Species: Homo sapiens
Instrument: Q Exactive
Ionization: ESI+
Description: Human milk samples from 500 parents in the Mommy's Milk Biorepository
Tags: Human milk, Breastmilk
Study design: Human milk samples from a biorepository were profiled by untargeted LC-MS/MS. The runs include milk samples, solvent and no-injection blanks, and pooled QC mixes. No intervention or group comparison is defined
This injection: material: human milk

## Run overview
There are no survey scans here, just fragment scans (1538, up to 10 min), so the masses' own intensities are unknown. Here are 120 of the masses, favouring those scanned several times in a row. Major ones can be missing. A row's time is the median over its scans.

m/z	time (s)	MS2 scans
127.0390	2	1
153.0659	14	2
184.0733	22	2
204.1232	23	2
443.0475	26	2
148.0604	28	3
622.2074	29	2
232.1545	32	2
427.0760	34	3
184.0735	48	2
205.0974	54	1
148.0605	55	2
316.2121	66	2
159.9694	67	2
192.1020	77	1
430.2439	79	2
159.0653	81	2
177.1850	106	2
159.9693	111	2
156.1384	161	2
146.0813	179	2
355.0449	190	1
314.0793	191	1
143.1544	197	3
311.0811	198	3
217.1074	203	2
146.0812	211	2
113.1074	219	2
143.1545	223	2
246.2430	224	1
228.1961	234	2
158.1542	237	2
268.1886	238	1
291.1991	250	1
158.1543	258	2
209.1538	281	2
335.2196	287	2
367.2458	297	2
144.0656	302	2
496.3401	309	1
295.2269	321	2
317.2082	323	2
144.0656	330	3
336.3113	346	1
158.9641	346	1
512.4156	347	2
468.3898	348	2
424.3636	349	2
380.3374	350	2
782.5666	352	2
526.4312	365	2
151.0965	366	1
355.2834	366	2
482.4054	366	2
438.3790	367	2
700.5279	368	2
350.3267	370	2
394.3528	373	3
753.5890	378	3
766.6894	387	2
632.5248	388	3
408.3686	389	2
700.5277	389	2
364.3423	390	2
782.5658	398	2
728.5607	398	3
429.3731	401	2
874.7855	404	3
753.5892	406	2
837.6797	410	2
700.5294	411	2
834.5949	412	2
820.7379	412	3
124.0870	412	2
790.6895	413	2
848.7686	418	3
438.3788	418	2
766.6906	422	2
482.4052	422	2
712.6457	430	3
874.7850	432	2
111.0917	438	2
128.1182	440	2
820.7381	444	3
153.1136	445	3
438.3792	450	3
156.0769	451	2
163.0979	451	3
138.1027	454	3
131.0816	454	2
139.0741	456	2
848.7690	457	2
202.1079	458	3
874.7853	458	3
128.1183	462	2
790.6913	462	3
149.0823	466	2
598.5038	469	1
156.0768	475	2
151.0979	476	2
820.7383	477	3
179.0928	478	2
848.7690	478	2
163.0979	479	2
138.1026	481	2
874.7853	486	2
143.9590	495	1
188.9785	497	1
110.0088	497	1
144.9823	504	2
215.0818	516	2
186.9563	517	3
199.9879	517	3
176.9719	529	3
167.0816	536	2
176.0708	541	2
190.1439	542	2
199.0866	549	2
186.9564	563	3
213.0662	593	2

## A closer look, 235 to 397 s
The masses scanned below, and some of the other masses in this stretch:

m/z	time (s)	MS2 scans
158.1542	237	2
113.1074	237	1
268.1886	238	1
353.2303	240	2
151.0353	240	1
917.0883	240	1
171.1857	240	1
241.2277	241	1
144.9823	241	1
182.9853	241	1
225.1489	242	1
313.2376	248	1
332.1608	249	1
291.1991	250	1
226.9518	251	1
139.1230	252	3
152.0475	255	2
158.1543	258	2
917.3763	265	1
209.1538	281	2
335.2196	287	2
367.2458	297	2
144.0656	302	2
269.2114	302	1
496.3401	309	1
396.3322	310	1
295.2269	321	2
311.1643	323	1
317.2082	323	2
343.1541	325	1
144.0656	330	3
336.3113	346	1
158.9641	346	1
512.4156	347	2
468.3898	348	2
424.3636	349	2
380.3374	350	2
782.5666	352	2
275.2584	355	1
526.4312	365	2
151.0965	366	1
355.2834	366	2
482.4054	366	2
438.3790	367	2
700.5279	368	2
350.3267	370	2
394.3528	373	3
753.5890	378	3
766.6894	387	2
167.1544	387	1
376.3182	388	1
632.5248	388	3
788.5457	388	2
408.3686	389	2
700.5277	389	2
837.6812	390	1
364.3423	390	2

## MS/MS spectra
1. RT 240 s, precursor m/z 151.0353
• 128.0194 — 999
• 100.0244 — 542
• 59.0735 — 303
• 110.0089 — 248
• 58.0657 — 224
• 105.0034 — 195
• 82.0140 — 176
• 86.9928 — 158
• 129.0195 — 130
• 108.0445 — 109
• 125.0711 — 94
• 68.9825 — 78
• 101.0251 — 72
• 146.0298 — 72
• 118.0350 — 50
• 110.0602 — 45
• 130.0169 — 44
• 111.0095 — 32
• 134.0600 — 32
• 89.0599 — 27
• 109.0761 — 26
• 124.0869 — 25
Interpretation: Probably not a sample metabolite as such: magnesium adduct ion, MgC5H7N2O2+. This scan alone may not settle the call.

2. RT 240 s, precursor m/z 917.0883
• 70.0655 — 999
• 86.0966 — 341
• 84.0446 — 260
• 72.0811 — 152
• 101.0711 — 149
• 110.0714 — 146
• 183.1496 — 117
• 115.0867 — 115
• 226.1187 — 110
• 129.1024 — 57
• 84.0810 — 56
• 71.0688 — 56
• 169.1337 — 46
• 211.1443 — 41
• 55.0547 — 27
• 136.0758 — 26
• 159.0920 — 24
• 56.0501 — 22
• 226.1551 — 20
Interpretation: By mass alone: 129.1024 C6H13N2O+, 115.0867 C5H11N2O+, 110.0714 C5H8N3+, 101.0711 C4H9N2O+, 86.0966 C5H12N+, 84.0810 C5H10N+, 84.0446 C4H6NO+, 72.0811 C4H10N+, 70.0655 C4H8N+. Possible markers: 86.0966 (leucine or isoleucine immonium), 84.0446 (glutamate or glutamine fragment), 70.0655 (proline immonium).

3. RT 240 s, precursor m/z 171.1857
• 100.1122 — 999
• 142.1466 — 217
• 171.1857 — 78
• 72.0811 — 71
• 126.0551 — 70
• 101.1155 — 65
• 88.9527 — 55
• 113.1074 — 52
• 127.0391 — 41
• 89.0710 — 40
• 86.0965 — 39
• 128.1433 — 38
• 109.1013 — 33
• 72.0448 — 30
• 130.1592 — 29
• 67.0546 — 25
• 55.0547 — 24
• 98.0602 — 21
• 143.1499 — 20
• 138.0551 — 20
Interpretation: Ion C10H23N2+, likely [M+H]+ of C10H22N2; structure open.
Annotated peaks: m/z 171.1857 C10H23N2+ precursor; m/z 113.1074 C6H13N2+ (loss of C4H10); m/z 100.1122 C6H14N+ (loss of C4H9N); m/z 72.0811 C4H10N+ (loss of C6H13N)

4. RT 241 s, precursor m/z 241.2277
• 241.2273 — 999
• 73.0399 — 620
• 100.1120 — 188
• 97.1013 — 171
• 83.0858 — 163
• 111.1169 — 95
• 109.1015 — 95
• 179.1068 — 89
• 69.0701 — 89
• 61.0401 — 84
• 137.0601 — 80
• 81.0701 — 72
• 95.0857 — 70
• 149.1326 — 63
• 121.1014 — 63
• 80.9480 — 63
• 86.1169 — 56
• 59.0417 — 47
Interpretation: Ion C14H29N2O+, likely [M+H]+ of C14H28N2O; structure open.
Annotated peaks: m/z 241.2273 C14H29N2O+ precursor; m/z 149.1326 C11H17+; m/z 121.1014 C9H13+; m/z 111.1169 C8H15+ (loss of C6H14N2O); m/z 109.1015 C8H13+ (loss of C6H16N2O); m/z 100.1120 C6H14N+ (loss of C8H15NO); m/z 97.1013 C7H13+ (loss of C7H16N2O); m/z 95.0857 C7H11+ (loss of C7H18N2O); m/z 83.0858 C6H11+ (loss of C8H18N2O); m/z 81.0701 C6H9+ (loss of C8H20N2O); m/z 73.0399 C2H5N2O+ (loss of C12H24); m/z 69.0701 C5H9+ (loss of C9H20N2O)

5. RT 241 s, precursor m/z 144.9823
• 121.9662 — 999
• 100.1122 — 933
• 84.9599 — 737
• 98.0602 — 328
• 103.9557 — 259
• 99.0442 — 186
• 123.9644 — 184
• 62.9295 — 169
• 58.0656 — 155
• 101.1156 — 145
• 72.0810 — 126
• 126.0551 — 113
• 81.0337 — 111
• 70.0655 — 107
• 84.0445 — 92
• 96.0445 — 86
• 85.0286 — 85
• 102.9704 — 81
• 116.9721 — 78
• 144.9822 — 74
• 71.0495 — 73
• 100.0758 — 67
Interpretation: Reads as inorganic or metal-containing ion. This scan alone may not settle the call.

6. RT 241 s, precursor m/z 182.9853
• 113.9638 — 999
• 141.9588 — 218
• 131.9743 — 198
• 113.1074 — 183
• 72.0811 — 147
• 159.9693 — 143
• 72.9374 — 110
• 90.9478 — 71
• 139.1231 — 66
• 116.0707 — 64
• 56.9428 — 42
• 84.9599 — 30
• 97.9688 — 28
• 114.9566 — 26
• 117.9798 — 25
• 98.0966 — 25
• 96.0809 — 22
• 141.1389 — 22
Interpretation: Reads as inorganic or metal-containing ion.

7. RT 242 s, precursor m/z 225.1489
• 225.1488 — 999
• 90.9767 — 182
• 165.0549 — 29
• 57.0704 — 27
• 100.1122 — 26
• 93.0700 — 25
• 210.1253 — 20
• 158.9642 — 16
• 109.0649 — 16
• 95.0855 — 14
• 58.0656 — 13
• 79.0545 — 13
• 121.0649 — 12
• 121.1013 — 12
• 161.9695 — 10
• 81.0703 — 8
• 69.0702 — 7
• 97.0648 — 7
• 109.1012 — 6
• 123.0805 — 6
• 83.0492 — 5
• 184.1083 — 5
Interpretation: Ion C13H21O3+, likely [M+H]+ of C13H20O3; structure open.

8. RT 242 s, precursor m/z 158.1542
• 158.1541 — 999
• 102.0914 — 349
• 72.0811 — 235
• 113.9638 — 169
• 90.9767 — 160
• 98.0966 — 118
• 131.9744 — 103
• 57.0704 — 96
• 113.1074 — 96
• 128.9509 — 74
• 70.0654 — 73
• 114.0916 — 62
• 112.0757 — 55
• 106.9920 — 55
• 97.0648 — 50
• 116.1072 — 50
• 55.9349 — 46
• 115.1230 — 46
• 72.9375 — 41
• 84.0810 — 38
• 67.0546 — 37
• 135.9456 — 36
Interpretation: Ion C9H20NO+, likely [M+H]+ of C9H19NO; structure open.
Annotated peaks: m/z 158.1541 C9H20NO+ precursor; m/z 116.1072 C6H14NO+ (loss of C3H6); m/z 114.0916 C6H12NO+ (loss of C3H8); m/z 102.0914 C5H12NO+ (loss of C4H8); m/z 98.0966 C6H12N+ (loss of C3H8O); m/z 84.0810 C5H10N+ (loss of C4H10O); m/z 72.0811 C4H10N+ (loss of C5H10O); m/z 70.0654 C4H8N+ (loss of C5H12O); m/z 67.0546 C5H7+; m/z 57.0704 C4H9+ (loss of C5H11NO)
Possible structures for C9H19NO [M+H]+ (probability): N-(2-methylpropyl)pentanamide, CCCCC(=O)NCC(C)C: 11%; 3-methyl-N-(2-methylpropyl)butanamide, CC(C)CNC(=O)CC(C)C: 8%; N,N-dibutylformamide, CCCCN(C=O)CCCC: 4%; not listed: 77%

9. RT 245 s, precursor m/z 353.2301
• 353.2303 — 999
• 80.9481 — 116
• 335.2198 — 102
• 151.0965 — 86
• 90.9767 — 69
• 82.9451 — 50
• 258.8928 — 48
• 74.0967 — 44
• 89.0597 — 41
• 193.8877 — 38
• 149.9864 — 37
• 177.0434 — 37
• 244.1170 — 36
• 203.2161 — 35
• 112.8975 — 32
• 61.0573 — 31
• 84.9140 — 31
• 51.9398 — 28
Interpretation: Ion formula probably C18H34NaO5+. Another ion of the same compound would help confirm this.

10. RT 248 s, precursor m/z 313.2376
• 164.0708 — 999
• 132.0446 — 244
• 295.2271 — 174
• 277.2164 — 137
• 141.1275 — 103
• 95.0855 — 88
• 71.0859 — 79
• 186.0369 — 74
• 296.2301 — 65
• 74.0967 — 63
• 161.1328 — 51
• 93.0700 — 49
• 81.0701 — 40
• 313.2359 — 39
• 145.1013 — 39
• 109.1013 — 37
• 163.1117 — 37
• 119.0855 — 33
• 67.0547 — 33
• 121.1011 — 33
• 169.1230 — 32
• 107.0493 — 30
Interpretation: Ion formula C18H33O4+; adduct and structure open. Much of the strong signal is not assigned to this ion.

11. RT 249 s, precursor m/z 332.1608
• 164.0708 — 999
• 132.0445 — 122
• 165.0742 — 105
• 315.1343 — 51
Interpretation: [M+NH4]+ of C17H18N2O4, probably COC(=O)Nc1ccc(Cc2ccc(NC(=O)OC)cc2)cc1. Class: Benzene and substituted derivatives.
Annotated peaks: m/z 315.1343 C17H19N2O4+ (loss of NH3); m/z 164.0708 C9H10NO2+ (loss of C8H12N2O2); m/z 132.0445 C8H6NO+
Possible structures for C17H18N2O4 [M+NH4]+ (probability): COC(=O)Nc1ccc(Cc2ccc(NC(=O)OC)cc2)cc1: 80%; not listed: 20%

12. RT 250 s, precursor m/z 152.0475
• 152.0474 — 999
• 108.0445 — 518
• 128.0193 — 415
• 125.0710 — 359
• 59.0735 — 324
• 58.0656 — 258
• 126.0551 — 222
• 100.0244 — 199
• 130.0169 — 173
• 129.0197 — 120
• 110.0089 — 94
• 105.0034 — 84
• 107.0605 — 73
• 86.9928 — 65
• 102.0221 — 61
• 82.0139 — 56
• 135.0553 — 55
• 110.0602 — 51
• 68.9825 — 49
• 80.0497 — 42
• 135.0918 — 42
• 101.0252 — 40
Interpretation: Ion formula probably C6H11KNO+. Another ion of the same compound would help confirm this. Much of the strong signal is not assigned to this ion.

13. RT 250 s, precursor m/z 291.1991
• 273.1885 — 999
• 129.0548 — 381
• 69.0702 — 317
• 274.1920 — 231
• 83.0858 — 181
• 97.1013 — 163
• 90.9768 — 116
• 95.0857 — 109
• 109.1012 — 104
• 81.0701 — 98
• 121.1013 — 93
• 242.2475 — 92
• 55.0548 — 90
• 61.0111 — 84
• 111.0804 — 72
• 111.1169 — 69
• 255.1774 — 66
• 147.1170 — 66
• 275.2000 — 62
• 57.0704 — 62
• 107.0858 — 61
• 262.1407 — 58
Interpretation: Ion C15H31O3S+, likely [M+H]+ of C15H30O3S; structure open.
Annotated peaks: m/z 273.1885 C15H29O2S+ (loss of H2O); m/z 255.1774 C15H27OS+ (loss of 2 H2O); m/z 147.1170 C11H15+; m/z 129.0548 C6H9O3+; m/z 121.1013 C9H13+; m/z 111.1169 C8H15+ (loss of C7H16O3S); m/z 111.0804 C7H11O+; m/z 109.1012 C8H13+; m/z 107.0858 C8H11+; m/z 97.1013 C7H13+ (loss of C8H18O3S); m/z 95.0857 C7H11+; m/z 83.0858 C6H11+; m/z 81.0701 C6H9+; m/z 69.0702 C5H9+; m/z 61.0111 C2H5S+; m/z 57.0704 C4H9+; m/z 55.0548 C4H7+

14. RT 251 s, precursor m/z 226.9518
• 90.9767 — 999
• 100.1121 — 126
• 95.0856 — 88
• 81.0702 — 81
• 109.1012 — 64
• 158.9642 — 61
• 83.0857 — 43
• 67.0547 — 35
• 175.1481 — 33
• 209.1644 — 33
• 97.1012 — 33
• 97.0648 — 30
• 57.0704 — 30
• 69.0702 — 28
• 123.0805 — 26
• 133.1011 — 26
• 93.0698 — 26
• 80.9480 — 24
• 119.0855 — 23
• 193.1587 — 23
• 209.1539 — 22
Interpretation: Reads as salt cluster ion.

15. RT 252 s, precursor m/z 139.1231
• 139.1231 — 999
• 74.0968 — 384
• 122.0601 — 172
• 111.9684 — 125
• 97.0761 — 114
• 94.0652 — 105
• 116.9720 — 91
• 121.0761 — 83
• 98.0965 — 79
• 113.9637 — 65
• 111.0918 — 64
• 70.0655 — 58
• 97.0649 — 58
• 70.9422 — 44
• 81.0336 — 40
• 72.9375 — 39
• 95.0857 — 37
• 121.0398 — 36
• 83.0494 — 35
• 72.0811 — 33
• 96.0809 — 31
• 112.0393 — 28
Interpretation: Ion formula probably C8H15N2+.
Annotated peaks: m/z 139.1231 C8H15N2+ precursor; m/z 111.0918 C6H11N2+ (loss of C2H4); m/z 98.0965 C6H12N+ (loss of C2H3N); m/z 97.0761 C5H9N2+ (loss of C3H6); m/z 96.0809 C6H10N+ (loss of C2H5N); m/z 95.0857 C7H11+ (loss of CH4N2); m/z 94.0652 C6H8N+ (loss of C2H7N); m/z 74.0968 C4H12N+ (loss of C4H3N); m/z 72.0811 C4H10N+ (loss of C4H5N); m/z 70.0655 C4H8N+ (loss of C4H7N)

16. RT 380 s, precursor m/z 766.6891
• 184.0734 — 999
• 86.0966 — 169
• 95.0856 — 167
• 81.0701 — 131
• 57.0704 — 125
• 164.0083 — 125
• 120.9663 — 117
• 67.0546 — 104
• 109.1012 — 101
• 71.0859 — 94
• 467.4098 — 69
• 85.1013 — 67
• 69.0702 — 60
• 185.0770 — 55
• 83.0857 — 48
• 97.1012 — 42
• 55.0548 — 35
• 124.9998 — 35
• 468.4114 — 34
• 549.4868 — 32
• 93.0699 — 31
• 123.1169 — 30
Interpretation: By mass alone: 109.1012 C8H13+, 95.0856 C7H11+, 86.0966 C5H12N+, 85.1013 C6H13+, 81.0701 C6H9+, 71.0859 C5H11+, 69.0702 C5H9+, 67.0546 C5H7+, 57.0704 C4H9+.

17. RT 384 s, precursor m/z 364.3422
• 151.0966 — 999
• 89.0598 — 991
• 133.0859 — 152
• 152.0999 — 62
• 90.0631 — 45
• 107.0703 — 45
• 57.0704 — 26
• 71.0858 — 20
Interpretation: [M+NH4]+ of C20H42O4; a weak lead is 2-[2-(2-tetradecoxyethoxy)ethoxy]ethanol, CCCCCCCCCCCCCCOCCOCCOCCO or something close to it.
Annotated peaks: m/z 151.0966 C6H15O4+; m/z 107.0703 C4H11O3+

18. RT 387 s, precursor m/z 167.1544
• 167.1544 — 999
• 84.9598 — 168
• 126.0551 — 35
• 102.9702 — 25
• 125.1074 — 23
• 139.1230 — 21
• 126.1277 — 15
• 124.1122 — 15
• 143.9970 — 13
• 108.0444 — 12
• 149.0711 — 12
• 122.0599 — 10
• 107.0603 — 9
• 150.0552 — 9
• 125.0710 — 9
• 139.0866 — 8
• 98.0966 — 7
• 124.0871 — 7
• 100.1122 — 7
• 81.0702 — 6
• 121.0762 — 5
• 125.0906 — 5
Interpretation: Ion formula probably C10H19N2+. May be an in-source fragment.

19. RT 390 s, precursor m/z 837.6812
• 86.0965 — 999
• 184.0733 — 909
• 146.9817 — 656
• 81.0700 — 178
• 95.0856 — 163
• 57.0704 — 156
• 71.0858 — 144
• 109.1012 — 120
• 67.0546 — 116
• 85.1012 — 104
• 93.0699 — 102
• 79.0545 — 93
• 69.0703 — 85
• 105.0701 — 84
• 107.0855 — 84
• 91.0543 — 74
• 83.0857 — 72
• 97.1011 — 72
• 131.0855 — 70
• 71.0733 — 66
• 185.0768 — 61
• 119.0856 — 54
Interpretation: By mass alone: 131.0855 C10H11+, 119.0856 C9H11+, 109.1012 C8H13+, 107.0855 C8H11+, 105.0701 C8H9+, 97.1011 C7H13+, 95.0856 C7H11+, 93.0699 C7H9+, 91.0543 C7H7+, 86.0965 C5H12N+, 85.1012 C6H13+, 83.0857 C6H11+, 81.0700 C6H9+, 79.0545 C6H7+, 71.0858 C5H11+, 69.0703 C5H9+, 67.0546 C5H7+, 57.0704 C4H9+.

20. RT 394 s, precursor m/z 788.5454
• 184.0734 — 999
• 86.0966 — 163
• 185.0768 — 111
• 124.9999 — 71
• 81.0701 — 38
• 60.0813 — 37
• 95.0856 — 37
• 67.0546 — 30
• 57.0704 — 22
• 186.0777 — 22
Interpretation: Probably PS 36:2, C42H78NO10P, as [M+H]+.
Annotated peaks: m/z 184.0734 C5H15NO4P+; m/z 124.9999 C2H6O4P+; m/z 86.0966 C5H12N+

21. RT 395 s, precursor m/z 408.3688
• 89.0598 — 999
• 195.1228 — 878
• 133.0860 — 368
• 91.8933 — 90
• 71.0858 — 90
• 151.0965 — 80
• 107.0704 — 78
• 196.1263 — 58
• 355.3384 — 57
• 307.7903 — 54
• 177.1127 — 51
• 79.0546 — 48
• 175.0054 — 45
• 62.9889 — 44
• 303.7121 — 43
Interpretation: [M+NH4]+ of C22H46O5; a weak lead is 2-[2-[2-(2-tetradecoxyethoxy)ethoxy]ethoxy]ethanol, CCCCCCCCCCCCCCOCCOCCOCCOCCO or something close to it.
Annotated peaks: m/z 195.1228 C8H19O5+; m/z 151.0965 C6H15O4+; m/z 107.0704 C4H11O3+; m/z 79.0546 C6H7+; m/z 71.0858 C5H11+

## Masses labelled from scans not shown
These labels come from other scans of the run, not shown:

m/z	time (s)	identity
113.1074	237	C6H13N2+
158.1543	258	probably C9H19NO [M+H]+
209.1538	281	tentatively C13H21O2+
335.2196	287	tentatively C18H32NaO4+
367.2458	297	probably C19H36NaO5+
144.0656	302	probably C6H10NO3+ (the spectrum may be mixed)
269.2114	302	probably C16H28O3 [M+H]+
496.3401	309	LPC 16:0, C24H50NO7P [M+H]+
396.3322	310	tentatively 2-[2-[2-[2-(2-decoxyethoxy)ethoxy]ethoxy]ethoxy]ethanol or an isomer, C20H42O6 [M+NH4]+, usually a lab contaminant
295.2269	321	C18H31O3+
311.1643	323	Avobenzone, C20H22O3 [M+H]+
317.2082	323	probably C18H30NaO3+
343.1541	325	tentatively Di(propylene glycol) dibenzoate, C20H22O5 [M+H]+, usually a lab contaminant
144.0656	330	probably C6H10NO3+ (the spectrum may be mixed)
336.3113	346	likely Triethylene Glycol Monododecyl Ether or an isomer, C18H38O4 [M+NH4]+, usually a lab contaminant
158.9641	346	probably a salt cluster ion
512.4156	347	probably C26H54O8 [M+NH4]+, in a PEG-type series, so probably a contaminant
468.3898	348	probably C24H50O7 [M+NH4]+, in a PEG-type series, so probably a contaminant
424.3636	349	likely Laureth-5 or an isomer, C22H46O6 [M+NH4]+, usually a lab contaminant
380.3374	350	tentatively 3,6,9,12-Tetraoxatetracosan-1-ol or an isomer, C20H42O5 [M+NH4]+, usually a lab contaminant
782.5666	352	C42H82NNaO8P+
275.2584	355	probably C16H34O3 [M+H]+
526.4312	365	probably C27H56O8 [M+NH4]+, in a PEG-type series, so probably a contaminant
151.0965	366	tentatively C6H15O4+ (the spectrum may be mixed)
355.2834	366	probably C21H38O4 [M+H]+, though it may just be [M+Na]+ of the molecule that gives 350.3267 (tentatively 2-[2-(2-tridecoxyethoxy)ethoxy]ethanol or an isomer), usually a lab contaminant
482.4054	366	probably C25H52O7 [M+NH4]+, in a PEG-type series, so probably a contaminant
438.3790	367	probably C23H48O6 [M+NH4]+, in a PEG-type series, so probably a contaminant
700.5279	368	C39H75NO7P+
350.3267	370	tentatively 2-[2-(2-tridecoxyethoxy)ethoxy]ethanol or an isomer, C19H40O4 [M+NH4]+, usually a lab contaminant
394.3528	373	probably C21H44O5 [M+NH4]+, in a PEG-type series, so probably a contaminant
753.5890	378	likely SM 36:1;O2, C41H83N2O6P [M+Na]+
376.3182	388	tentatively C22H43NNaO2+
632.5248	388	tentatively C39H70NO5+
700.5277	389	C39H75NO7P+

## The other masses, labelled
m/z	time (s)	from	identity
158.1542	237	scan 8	probably C9H19NO [M+H]+
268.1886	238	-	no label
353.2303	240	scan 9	tentatively C18H34NaO5+
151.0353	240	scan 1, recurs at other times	probably a magnesium adduct ion (perhaps background, or a peak's tail)
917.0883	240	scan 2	no label
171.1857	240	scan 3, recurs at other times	probably C10H22N2 [M+H]+ (perhaps background, or a peak's tail)
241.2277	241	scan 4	probably C14H28N2O [M+H]+
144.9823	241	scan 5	probably an inorganic or metal-containing ion
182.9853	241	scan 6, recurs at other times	probably an inorganic or metal-containing ion (perhaps background, or a peak's tail)
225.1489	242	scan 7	probably C13H20O3 [M+H]+
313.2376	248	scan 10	probably C18H33O4+ (the spectrum may be mixed)
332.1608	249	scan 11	likely COC(=O)Nc1ccc(Cc2ccc(NC(=O)OC)cc2)cc1, C17H18N2O4 [M+NH4]+, usually a lab contaminant
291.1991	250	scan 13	probably C15H30O3S [M+H]+
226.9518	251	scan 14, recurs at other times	probably a salt cluster ion (perhaps background, or a peak's tail)
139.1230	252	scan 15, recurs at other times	tentatively C8H15N2+ (perhaps background, or a peak's tail)
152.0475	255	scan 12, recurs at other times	tentatively C6H11KNO+ (the spectrum may be mixed) (perhaps background, or a peak's tail)
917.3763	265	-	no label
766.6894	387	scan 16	no label
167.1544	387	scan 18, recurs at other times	tentatively C10H19N2+ (perhaps background, or a peak's tail)
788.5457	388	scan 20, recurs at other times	likely PS 36:2, C42H78NO10P [M+H]+ (perhaps background, or a peak's tail)
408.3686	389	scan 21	tentatively 2-[2-[2-(2-tetradecoxyethoxy)ethoxy]ethoxy]ethanol or an isomer, C22H46O5 [M+NH4]+, usually a lab contaminant
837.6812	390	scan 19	no label
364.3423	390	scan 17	tentatively 2-[2-(2-tetradecoxyethoxy)ethoxy]ethanol or an isomer, C20H42O4 [M+NH4]+, usually a lab contaminant